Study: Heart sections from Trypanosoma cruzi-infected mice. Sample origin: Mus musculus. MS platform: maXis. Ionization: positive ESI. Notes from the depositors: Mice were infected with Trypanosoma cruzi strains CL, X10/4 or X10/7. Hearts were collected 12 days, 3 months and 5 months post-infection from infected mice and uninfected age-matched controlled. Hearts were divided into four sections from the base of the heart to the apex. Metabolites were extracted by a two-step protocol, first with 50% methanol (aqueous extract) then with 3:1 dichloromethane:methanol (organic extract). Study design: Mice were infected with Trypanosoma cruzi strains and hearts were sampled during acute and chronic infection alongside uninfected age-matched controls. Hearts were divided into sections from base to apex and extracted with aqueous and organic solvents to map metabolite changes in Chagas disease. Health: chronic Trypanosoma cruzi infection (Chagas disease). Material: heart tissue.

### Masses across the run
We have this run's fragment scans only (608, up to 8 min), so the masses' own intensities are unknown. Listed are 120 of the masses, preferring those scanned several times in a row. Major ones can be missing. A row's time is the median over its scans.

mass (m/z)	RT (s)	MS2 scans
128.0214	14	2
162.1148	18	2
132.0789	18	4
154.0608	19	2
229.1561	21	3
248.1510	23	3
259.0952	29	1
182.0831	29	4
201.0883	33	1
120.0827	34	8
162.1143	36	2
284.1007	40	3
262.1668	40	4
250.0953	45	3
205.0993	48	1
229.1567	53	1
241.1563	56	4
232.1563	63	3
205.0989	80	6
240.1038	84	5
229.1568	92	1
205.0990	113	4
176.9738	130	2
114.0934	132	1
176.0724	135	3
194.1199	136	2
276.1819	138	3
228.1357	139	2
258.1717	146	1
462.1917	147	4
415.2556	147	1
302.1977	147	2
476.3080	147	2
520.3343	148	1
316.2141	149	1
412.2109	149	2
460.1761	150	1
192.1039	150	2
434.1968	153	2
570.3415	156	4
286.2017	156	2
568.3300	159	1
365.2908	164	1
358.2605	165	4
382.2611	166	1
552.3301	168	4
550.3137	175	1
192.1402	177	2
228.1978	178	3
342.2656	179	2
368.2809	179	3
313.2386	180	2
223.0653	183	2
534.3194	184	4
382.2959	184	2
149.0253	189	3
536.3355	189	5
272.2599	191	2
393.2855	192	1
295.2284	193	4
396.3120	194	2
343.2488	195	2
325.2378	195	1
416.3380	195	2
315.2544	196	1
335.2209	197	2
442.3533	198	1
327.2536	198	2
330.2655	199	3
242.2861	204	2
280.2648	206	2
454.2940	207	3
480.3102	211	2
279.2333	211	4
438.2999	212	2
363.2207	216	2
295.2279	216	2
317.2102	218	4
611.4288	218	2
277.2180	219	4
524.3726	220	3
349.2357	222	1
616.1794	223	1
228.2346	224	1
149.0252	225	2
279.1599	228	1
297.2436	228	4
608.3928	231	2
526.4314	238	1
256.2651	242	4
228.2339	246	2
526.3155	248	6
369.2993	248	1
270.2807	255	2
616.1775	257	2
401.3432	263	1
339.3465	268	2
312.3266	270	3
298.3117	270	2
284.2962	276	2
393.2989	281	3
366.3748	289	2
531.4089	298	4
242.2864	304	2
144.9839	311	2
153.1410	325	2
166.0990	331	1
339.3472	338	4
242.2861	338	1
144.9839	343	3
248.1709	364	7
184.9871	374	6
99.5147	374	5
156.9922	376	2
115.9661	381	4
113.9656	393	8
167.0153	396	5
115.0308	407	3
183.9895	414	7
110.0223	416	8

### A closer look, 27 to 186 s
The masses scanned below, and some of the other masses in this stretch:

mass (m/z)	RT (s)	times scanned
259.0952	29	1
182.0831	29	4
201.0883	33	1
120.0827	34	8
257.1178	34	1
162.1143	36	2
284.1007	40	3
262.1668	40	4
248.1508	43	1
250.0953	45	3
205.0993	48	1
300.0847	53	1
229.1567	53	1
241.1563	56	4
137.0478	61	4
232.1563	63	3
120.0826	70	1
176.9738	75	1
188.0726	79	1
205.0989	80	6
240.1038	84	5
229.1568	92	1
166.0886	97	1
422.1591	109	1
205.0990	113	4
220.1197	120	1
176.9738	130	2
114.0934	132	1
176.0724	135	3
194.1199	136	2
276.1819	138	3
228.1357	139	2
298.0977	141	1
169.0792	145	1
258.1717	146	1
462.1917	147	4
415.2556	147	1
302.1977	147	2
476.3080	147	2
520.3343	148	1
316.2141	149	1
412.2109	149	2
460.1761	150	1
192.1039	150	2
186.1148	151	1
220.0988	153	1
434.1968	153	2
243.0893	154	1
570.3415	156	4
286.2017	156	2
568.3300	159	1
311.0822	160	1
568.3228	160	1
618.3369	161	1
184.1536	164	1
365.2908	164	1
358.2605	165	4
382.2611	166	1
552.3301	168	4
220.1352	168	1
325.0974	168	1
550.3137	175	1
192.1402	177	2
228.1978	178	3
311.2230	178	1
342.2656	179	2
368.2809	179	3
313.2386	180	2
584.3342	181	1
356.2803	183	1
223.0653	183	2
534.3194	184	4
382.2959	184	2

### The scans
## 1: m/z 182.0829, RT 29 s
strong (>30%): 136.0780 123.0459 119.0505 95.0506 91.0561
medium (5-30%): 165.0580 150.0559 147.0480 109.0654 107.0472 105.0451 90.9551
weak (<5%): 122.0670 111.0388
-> Putatively Tyrosine (C9H11NO3, [M+H]+): NC(Cc1ccc(O)cc1)C(=O)O.
Assigned peaks: 95.0506 C6H7O+ (*c1ccc(O)cc1); 109.0654 C7H9O+ (*Cc1ccc(O)cc1); 119.0505 C8H7O+ (CH5NO2 lost)

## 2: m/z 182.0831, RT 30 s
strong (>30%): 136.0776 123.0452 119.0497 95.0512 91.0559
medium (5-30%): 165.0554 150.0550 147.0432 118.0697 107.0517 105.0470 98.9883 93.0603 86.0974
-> Tyrosine, C9H11NO3, [M+H]+, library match (level 2). SMILES NC(Cc1ccc(O)cc1)C(=O)O Regioisomers cannot be ruled out by MS2.
Assigned peaks: 91.0559 C7H7+ benzyl/tropylium; 119.0497 C8H7O+ (CH5NO2 lost); 123.0452 C7H7O2+ (C2H5NO lost); 147.0432 C9H7O2+ (H2O + NH3 lost); 165.0554 C9H9O3+ (NH3 lost)

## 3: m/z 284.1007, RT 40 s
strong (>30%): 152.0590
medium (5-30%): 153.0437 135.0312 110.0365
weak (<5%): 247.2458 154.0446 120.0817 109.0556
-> C10H14N5O5+; most likely C10H13N5O5 as [M+H]+. No structure assigned. Confidence 0.98.
Possible structures for C10H13N5O5 [M+H]+ (probability): Guanosine, Nc1nc2c(ncn2C2OC(CO)C(O)C2O)c(=O)[nH]1: 0.42; none of these: 0.58
Assigned peaks: 135.0312 C5H3N4O+

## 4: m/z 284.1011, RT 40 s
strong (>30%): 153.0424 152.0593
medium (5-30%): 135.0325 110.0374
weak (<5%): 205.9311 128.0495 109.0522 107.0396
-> C10H14N5O5+; most likely C10H13N5O5 as [M+H]+. No structure assigned. Confidence 0.99.
Possible structures for C10H13N5O5 [M+H]+ (probability): Guanosine, Nc1nc2c(ncn2C2OC(CO)C(O)C2O)c(=O)[nH]1: 0.43; none of these: 0.57

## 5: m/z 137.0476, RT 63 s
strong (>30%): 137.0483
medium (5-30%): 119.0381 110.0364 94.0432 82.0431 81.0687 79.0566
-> Ion formula C3H10N2O2P+; adduct and structure open. May be an in-source fragment. Confidence 0.93.
Assigned peaks: 110.0364 C2H9NO2P+ (HCN lost); 137.0483 C3H10N2O2P+ (precursor)

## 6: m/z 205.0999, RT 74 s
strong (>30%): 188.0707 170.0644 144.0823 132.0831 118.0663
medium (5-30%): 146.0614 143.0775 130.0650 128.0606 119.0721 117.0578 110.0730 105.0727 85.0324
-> Ion formula C11H13N2O2+; adduct and structure open. Confidence 0.92.
Possible structures for C11H12N2O2 [M+H]+ (probability): Tryptophan, NC(Cc1c[nH]c2ccccc12)C(=O)O: 0.22; none of these: 0.78
Assigned peaks: 118.0663 C8H8N+ (C3H5NO2 lost); 130.0650 C9H8N+ (C2H5NO2 lost); 144.0823 C10H10N+ (CH3NO2 lost); 146.0614 C9H8NO+ (C2H5NO lost); 188.0707 C11H10NO2+ (NH3 lost)

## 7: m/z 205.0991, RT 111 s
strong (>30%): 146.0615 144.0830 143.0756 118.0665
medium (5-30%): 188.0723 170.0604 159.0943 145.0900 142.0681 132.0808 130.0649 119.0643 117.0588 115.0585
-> C11H12N2O2, seen as [M+H]+. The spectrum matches Tryptophan, NC(Cc1c[nH]c2ccccc12)C(=O)O (MSI level 2).
Assigned peaks: 118.0665 C8H8N+ (*c1c[nH]c2ccccc12); 130.0649 C9H8N+ indolylmethyl (quinolinium); 132.0808 C9H10N+ (*Cc1c[nH]c2ccccc12); 146.0615 C9H8NO+ (C2H5NO lost); 170.0604 C11H8NO+ (H2O + NH3 lost); 188.0723 C11H10NO2+ (NH3 lost)

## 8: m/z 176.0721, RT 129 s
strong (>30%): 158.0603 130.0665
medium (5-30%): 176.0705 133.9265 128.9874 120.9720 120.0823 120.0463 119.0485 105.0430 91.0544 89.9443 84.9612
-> C10H10NO2+; most likely C10H9NO2 as [M+H]+. No structure assigned. Confidence 0.93.
Assigned peaks: 91.0544 C7H7+ (C3H3NO2 lost); 119.0485 C8H7O+ (C2H3NO lost); 120.0823 C8H10N+ (C2O2 lost); 130.0665 C9H8N+ (CH2O2 lost); 158.0603 C10H8NO+ (H2O lost); 176.0705 C10H10NO2+ (precursor)

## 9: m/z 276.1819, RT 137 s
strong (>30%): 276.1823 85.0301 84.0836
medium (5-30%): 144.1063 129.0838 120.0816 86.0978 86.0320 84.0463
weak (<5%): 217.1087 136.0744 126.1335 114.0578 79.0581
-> Tentative composition C13H26NO5+. Confidence 0.54.
Assigned peaks: 85.0301 C4H5O2+; 86.0978 C5H12N+; 120.0816 C8H10N+; 136.0744 C8H10NO+; 217.1087 C10H17O5+ (C3H9N lost); 276.1823 C13H26NO5+ (precursor)

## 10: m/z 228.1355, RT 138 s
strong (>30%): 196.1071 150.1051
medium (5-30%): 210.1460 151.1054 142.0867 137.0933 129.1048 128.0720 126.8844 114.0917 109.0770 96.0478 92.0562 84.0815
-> Tentative composition C10H18N3O3+. A better scan would help confirm this.

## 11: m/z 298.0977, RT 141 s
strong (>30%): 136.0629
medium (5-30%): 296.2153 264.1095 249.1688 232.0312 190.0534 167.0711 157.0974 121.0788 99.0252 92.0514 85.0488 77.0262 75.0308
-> [M+H]+ of C11H15N5O3S; probably 5'-methylthioadenosine, CSCC1OC(n2cnc3c(N)ncnc32)C(O)C1O or a near isomer. A better scan would help confirm this. Confidence 0.85.
Possible structures for C11H15N5O3S [M+H]+ (probability): 5'-methylthioadenosine, CSCC1OC(n2cnc3c(N)ncnc32)C(O)C1O: 0.43; none of these: 0.57
Assigned peaks: 92.0514 C3H10NS+; 99.0252 C5H7S+; 136.0629 C5H6N5+; 157.0974 C7H13N2O2+; 190.0534 C7H12NO3S+; 264.1095 C11H14N5O3+ (H2S lost)

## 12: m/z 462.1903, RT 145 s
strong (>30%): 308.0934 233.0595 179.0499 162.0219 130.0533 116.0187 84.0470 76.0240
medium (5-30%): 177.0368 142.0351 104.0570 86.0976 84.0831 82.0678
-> Tentative composition C19H32N3O8S+. Confidence 0.76.
Assigned peaks: 86.0976 C5H12N+; 142.0351 C2H8NO6+; 162.0219 C5H8NO3S+; 177.0368 C10H9OS+; 308.0934 C10H18N3O6S+

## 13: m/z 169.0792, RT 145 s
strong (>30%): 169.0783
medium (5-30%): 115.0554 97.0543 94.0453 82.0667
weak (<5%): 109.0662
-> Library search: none. No confident formula. Low-mass fragments fit 82.0667 C5H8N+.

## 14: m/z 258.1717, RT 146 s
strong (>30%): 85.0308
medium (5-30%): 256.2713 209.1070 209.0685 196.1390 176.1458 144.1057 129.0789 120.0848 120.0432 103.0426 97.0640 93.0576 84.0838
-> Tentative composition C13H24NO4+. A better scan would help confirm this. Much of the strong signal is not assigned to this ion.

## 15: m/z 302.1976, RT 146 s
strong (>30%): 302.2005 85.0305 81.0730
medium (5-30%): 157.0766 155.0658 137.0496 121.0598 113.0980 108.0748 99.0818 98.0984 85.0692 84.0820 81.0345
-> Ion formula C15H28NO5+; adduct and structure open. A better scan would help confirm this. Much of the strong signal is not assigned to this ion.

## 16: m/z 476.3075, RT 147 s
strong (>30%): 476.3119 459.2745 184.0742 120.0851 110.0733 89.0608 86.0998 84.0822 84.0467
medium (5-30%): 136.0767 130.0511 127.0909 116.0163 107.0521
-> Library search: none. No confident formula. Low-mass fragments fit 89.0608 C4H9O2+, 84.0822 C5H10N+.

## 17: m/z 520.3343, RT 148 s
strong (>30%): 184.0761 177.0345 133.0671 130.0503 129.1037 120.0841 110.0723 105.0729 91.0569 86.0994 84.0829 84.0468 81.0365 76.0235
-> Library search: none. No confident formula. Low-mass fragments fit 129.1037 C6H13N2O+.

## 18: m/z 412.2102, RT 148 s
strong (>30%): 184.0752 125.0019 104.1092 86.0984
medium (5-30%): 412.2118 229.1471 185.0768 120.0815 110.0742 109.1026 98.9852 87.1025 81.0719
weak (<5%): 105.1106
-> C17H35NO8P+; most likely C17H34NO8P as [M+H]+. No structure assigned. Confidence 0.73.
Assigned peaks: 98.9852 H4O4P+; 109.1026 C8H13+; 120.0815 C8H10N+; 412.2118 C17H35NO8P+ (precursor)

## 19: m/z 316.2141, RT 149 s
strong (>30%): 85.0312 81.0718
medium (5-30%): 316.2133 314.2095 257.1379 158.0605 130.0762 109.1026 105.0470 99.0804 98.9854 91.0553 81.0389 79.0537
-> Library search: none. No confident formula. Low-mass fragments fit 109.1026 C8H13+.

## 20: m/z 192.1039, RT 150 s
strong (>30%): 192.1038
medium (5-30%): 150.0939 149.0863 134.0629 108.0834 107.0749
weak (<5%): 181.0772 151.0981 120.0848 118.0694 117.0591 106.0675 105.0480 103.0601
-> Ion formula C11H14NO2+; adduct and structure open. A better scan would help confirm this.

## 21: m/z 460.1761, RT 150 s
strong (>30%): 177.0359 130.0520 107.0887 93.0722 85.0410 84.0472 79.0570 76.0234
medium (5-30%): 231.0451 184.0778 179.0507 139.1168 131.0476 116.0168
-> Tentative composition C19H30N3O8S+.

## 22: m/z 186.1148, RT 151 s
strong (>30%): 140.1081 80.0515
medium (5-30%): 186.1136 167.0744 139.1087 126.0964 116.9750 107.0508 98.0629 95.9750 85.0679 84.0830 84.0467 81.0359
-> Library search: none. No confident formula. Neutral losses: CH2O2 to 140.1081.

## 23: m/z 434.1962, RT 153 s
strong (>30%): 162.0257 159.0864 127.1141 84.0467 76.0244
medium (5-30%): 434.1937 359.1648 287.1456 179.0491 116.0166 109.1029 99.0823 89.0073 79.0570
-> Ion formula C18H32N3O7S+; adduct and structure open. A better scan would help confirm this.

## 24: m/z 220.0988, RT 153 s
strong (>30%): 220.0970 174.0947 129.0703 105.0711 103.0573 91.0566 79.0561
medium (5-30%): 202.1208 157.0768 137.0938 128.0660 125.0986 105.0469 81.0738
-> Ion formula C12H14NO3+; adduct and structure open. A better scan would help confirm this. Much of the strong signal is not assigned to this ion.

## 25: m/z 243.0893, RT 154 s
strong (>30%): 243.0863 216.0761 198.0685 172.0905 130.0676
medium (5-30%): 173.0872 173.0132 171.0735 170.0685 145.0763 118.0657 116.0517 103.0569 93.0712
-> Ion formula C12H11N4O2+; adduct and structure open. Much of the strong signal is not assigned to this ion.

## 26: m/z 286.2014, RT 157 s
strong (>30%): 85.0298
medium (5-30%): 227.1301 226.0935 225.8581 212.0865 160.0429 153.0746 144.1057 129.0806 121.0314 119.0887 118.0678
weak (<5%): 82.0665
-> Tentative composition C15H28NO4+. A better scan would help confirm this. Confidence 0.85.
Assigned peaks: 82.0665 C5H8N+; 85.0298 C4H5O2+; 227.1301 C12H19O4+ (C3H9N lost)

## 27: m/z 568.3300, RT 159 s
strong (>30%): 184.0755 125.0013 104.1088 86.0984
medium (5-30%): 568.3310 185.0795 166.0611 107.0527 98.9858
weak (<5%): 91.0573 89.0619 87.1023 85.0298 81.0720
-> Tentatively the lipid PC 18:1;O2 (C26H50NO10P, [M+H]+). Confidence 0.84.
Assigned peaks: 85.0298 C4H5O2+; 98.9858 H4O4P+; 125.0013 C2H6O4P+; 184.0755 C12H10NO+; 568.3310 C26H51NO10P+ (precursor)

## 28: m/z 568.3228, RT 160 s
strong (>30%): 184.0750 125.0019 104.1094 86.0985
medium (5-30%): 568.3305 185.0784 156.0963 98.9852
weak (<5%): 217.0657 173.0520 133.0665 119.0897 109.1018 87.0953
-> Tentatively the lipid PC 18:1;O2 (C26H50NO10P, [M+H]+). A better scan would help confirm this. Confidence 0.73.
Assigned peaks: 98.9852 H4O4P+; 133.0665 C9H9O+; 568.3305 C26H51NO10P+ (precursor)

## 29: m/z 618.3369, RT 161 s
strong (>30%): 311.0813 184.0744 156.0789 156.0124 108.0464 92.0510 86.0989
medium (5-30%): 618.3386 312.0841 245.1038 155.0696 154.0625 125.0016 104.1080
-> Tentatively the lipid PC 22:4;O2 (C30H52NO10P, [M+H]+). Confidence 0.62.
Assigned peaks: 92.0510 C6H6N+; 104.1080 C5H14NO+; 125.0016 C2H6O4P+; 154.0625 C4H13NO3P+; 155.0696 C8H11O3+; 156.0789 C4H15NO3P+; 245.1038 C11H17O6+; 311.0813 C18H16O3P+; 618.3386 C30H53NO10P+ (precursor)

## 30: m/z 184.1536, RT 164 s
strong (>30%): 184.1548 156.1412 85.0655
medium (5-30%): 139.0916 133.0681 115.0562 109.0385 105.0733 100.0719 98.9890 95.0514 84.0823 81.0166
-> Reads as inorganic or metal-containing ion. A better scan would help confirm this. Confidence 0.78.

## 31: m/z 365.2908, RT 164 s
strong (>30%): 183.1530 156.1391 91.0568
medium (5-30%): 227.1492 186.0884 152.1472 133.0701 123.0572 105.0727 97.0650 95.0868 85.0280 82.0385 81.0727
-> Ion formula C20H37N4O2+; adduct and structure open. A better scan would help confirm this. Much of the strong signal is not assigned to this ion.

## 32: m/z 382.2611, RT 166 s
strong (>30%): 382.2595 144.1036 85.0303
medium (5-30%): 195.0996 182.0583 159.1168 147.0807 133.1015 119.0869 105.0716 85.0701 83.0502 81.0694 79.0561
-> Tentative composition C21H36NO5+. A better scan would help confirm this.

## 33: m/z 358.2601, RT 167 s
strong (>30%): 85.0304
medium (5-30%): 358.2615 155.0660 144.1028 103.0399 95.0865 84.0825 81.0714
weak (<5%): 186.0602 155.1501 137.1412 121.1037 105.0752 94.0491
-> Ion formula C19H36NO5+; adduct and structure open. Much of the strong signal is not assigned to this ion.

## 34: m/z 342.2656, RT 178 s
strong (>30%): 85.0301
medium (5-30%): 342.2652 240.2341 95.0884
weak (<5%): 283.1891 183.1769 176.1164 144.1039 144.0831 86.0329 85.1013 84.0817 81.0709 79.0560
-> Ion formula C19H36NO4+; adduct and structure open. Confidence 0.90. Likely class: Fatty Acyls.
Assigned peaks: 81.0709 C6H9+; 84.0817 C5H10N+; 85.0301 C4H5O2+; 240.2341 C15H30NO+; 342.2652 C19H36NO4+ (precursor)

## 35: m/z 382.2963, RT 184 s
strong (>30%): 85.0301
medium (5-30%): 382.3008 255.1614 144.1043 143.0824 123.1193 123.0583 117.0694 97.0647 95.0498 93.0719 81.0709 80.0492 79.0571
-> Ion formula C22H40NO4+; adduct and structure open. Confidence 0.97.
Assigned peaks: 80.0492 C5H6N+; 81.0709 C6H9+; 85.0301 C4H5O2+; 95.0498 C6H7O+; 97.0647 C6H9O+; 117.0694 C9H9+; 255.1614 C14H23O4+

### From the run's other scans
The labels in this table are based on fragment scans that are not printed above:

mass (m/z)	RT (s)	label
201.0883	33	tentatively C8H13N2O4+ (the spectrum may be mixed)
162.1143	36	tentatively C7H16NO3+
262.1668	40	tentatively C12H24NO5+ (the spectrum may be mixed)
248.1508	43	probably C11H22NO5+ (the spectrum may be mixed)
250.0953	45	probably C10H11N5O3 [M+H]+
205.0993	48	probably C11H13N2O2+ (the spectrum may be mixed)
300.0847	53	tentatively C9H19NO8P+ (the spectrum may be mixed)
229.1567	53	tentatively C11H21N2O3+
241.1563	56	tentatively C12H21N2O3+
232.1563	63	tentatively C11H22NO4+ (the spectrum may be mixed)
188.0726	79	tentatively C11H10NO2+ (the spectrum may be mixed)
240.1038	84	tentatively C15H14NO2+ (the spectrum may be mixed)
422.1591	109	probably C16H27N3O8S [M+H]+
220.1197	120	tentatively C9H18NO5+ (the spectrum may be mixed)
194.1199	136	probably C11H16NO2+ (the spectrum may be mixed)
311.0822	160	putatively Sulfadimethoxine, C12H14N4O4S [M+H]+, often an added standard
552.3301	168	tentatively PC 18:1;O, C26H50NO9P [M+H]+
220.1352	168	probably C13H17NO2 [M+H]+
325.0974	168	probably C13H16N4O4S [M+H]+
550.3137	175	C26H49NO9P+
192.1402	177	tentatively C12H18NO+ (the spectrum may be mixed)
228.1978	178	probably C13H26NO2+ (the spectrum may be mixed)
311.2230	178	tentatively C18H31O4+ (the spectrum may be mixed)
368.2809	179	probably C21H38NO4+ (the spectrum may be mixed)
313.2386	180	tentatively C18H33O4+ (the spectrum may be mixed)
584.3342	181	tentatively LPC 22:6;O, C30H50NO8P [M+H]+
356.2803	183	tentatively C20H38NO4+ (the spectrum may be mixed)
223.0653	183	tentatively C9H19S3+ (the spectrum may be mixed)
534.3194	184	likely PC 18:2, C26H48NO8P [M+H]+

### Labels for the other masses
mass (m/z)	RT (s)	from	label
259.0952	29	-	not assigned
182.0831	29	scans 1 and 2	putatively Tyrosine, C9H11NO3 [M+H]+
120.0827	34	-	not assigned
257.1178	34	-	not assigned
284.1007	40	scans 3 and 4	probably C10H13N5O5 [M+H]+
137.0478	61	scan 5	probably C3H10N2O2P+
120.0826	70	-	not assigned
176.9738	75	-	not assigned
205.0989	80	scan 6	C11H13N2O2+
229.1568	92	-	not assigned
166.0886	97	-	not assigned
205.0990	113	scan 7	putatively Tryptophan, C11H12N2O2 [M+H]+
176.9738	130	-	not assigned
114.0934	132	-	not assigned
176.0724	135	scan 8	probably C10H9NO2 [M+H]+
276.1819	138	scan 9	tentatively C13H26NO5+
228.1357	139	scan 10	tentatively C10H18N3O3+
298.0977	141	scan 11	likely 5'-methylthioadenosine or an isomer, C11H15N5O3S [M+H]+
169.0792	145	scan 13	not assigned
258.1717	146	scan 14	tentatively C13H24NO4+ (the spectrum may be mixed)
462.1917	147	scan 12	tentatively C19H32N3O8S+
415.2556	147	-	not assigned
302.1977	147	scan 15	probably C15H28NO5+ (the spectrum may be mixed)
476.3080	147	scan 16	not assigned
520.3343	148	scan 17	not assigned
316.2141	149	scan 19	not assigned
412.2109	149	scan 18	probably C17H34NO8P [M+H]+
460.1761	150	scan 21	tentatively C19H30N3O8S+
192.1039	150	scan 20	probably C11H14NO2+
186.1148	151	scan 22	not assigned
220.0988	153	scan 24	probably C12H14NO3+ (the spectrum may be mixed)
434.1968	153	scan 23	probably C18H32N3O7S+
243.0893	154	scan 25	probably C12H11N4O2+ (the spectrum may be mixed)
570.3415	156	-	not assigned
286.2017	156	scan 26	tentatively C15H28NO4+
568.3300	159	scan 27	tentatively PC 18:1;O2, C26H50NO10P [M+H]+
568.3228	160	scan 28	tentatively PC 18:1;O2, C26H50NO10P [M+H]+
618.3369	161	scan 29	tentatively PC 22:4;O2, C30H52NO10P [M+H]+
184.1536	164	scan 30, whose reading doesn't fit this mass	not assigned
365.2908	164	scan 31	probably C20H37N4O2+ (the spectrum may be mixed)
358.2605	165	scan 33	probably C19H36NO5+ (the spectrum may be mixed)
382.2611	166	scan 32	tentatively C21H36NO5+
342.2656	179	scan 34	C19H36NO4+
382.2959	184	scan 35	C22H40NO4+